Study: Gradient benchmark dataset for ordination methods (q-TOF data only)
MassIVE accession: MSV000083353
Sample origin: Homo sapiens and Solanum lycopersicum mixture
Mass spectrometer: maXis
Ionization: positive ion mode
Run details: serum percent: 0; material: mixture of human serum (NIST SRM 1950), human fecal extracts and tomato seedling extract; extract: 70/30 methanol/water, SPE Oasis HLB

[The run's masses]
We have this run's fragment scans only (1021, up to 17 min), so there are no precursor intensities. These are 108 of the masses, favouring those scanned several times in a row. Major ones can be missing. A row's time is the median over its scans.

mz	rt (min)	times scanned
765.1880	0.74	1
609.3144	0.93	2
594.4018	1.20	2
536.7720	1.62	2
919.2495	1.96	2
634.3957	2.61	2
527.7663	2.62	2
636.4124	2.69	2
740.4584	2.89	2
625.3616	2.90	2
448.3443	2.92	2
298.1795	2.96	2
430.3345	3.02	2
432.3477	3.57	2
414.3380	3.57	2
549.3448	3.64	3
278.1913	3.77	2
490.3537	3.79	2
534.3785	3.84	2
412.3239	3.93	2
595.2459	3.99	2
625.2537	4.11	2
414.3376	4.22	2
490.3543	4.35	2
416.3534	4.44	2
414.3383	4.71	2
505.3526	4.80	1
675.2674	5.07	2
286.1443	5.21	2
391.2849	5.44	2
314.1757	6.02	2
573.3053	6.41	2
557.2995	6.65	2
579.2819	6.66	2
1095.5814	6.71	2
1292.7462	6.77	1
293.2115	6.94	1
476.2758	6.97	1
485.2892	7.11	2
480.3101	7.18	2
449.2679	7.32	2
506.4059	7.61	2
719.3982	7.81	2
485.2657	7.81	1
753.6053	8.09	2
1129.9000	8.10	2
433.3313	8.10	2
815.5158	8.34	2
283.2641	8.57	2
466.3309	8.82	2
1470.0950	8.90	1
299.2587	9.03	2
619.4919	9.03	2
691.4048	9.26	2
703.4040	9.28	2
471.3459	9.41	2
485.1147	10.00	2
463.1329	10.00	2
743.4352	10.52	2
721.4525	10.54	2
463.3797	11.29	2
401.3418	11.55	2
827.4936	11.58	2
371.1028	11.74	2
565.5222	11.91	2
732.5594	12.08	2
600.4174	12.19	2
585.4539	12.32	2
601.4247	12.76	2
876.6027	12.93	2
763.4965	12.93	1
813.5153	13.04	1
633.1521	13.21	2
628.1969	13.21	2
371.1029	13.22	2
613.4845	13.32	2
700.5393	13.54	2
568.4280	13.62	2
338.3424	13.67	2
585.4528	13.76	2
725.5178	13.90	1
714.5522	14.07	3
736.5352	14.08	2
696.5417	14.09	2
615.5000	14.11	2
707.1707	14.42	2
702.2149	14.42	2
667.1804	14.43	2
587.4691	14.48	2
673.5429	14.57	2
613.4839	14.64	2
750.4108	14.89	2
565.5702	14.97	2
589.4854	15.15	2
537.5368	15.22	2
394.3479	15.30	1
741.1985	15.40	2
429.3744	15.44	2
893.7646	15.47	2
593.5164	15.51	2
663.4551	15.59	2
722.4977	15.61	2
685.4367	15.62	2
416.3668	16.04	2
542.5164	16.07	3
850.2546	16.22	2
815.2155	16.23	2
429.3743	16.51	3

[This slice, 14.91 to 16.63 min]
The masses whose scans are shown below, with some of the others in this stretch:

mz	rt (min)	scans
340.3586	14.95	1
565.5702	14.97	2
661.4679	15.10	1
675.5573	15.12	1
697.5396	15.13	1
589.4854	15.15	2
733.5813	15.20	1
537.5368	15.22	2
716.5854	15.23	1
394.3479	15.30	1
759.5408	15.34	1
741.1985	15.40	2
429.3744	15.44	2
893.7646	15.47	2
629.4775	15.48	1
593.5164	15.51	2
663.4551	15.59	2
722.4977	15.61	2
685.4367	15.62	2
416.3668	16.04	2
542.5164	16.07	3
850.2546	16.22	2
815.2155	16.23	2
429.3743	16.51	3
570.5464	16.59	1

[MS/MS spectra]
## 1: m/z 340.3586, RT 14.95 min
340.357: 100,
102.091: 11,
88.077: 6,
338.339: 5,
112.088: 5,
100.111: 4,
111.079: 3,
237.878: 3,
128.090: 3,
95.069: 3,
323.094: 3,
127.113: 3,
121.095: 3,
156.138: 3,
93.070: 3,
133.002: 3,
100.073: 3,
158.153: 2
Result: Tentative composition C22H46NO+. A better scan would help confirm this.

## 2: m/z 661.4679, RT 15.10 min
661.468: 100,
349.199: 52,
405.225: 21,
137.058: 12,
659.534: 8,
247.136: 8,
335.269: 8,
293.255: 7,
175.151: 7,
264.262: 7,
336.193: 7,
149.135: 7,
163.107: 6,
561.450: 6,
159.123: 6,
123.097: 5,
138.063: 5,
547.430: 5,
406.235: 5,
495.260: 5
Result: Tentative composition C37H66NaO8+. (p = 0.74).
Assigned peaks: 661.468 C37H66NaO8+ precursor; 405.225 C21H34NaO6+; 349.199 C18H30NaO5+; 336.193 C19H28O5+•; 137.058 C6H10NaO2+

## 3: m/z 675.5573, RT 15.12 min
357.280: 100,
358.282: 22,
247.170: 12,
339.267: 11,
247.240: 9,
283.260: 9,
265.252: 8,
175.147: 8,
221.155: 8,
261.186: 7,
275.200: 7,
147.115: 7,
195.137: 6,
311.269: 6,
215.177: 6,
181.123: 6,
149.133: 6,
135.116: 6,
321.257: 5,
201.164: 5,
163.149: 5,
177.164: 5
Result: C42H75O6+; most likely C42H74O6 as [M+H]+. No structure assigned. (p = 0.87). Class: Steroids and steroid derivatives.
Candidates for C42H74O6 [M+H]+, with the chance of each: 0.08 CCCCCCC(O)CCCCCCCCCCC(=O)OC1CCC2(C)C(CCC3C2CC(O)C2(C)C(C(C)CCC(=O)O)CCC32)C1 (in silico); 0.06 CCCCCCC(O)CCCCCCCCCCC(=O)OC1CCC2(C)C(C1)CC(O)C1C2CCC2(C)C(C(C)CCC(=O)O)CCC12 (in silico); 0.86 none of these
Assigned peaks: 357.280 C24H37O2+; 339.267 C24H35O+; 321.257 C24H33+; 275.200 C18H27O2+; 265.252 C18H33O+; 261.186 C17H25O2+; 247.170 C16H23O2+; 201.164 C15H21+; 181.123 C11H17O2+; 177.164 C13H21+; 175.147 C13H19+; 163.149 C12H19+; 149.133 C11H17+

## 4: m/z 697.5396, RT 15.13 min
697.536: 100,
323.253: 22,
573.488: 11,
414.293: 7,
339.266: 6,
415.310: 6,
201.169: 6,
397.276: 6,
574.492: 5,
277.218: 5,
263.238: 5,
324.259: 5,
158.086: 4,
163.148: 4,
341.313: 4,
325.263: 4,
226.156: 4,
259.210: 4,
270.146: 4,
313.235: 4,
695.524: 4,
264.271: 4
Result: Appears at about the same time as scan 3, and the two masses fit one molecule, C42H74O6, as [M+H]+ there and [M+Na]+ here. That would make the ion C42H74NaO6+.

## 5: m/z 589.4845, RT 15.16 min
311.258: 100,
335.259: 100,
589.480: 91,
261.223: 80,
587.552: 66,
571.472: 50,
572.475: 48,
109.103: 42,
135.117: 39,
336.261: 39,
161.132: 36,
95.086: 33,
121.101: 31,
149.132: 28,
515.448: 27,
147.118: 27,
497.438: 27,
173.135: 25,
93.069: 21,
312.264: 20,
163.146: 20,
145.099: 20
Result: C37H65O5+; most likely C37H64O5 as [M+H]+. No structure assigned.

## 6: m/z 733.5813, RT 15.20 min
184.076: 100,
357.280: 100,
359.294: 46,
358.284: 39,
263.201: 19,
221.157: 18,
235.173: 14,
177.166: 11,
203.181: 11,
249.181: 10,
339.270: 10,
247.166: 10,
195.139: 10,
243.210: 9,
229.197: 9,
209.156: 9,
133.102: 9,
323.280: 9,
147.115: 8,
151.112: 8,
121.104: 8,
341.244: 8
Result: Low-mass fragments fit 151.112 C10H15O+, 133.102 C10H13+.

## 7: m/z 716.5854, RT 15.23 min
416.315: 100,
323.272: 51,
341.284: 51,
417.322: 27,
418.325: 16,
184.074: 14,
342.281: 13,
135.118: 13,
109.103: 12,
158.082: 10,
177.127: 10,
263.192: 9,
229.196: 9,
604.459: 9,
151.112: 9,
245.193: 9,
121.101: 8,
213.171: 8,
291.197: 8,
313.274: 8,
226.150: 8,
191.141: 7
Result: Tentative composition C44H78NO6+. (p = 0.55).
Assigned peaks: 604.459 C36H62NO6+; 417.322 C23H45O6+; 416.315 C26H42NO3+; 341.284 C24H37O+; 313.274 C19H37O3+; 291.197 C18H27O3+; 229.196 C17H25+; 177.127 C12H17O+; 151.112 C10H15O+; 121.101 C9H13+

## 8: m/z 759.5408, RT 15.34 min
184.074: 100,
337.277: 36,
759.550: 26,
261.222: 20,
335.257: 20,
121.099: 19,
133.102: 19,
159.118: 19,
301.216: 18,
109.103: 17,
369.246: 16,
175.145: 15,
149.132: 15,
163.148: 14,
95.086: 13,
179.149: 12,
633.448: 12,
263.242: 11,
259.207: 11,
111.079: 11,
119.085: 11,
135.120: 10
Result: Low-mass fragments fit 163.148 C12H19+, 149.132 C11H17+, 119.085 C9H11+, 95.086 C7H11+.

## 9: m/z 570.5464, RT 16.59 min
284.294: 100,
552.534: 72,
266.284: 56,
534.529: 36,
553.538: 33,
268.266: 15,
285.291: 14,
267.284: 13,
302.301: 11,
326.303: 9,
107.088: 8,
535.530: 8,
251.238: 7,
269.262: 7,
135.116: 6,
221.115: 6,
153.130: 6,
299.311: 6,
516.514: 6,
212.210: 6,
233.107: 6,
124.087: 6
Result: Precursor loses H2O to 552.534. Formula candidates: C35H72NO4+, score 0.97. The first would be C35H71NO4 as [M+H]+. Assuming C35H72NO4+: assigned ions: 552.534 C35H70NO3+, 516.514 C35H66NO+, 284.294 C18H38NO+, 266.284 C18H36N+, 251.238 C17H31O+, 135.116 C10H15+.

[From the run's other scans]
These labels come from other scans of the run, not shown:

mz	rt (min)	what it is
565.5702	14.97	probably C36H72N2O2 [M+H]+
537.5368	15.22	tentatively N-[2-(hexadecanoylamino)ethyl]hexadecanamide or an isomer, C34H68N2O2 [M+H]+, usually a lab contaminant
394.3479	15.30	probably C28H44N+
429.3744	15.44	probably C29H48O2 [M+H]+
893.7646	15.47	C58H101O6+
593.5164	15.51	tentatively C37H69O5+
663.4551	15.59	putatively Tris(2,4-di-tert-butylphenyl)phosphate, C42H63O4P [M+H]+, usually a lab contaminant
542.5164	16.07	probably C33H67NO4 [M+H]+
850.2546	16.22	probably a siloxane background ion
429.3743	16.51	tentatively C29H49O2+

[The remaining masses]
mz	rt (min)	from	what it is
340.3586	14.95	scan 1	tentatively C22H46NO+
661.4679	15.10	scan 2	tentatively C37H66NaO8+
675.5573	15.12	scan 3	probably C42H74O6 [M+H]+
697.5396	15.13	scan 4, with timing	probably [M+Na]+ of the molecule that gives 675.5573 (C42H74O6)
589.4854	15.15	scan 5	probably C37H64O5 [M+H]+
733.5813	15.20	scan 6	not assigned
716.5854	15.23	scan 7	tentatively C44H78NO6+
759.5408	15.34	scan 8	not assigned
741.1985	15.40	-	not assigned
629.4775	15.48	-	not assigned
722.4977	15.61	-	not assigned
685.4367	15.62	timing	probably [M+Na]+ of the molecule that gives 663.4551 (putatively Tris(2,4-di-tert-butylphenyl)phosphate), usually a lab contaminant
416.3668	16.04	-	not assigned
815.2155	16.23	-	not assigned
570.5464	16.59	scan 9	not assigned

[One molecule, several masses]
- At 15.12 min, 2 masses probably come from one molecule, C42H74O6: 675.5573 [M+H]+ and 697.5396 [M+Na]+.
- At 15.59 min, 2 masses probably come from one molecule, putatively Tris(2,4-di-tert-butylphenyl)phosphate (C42H63O4P), usually a lab contaminant: 663.4551 [M+H]+ and 685.4367 [M+Na]+.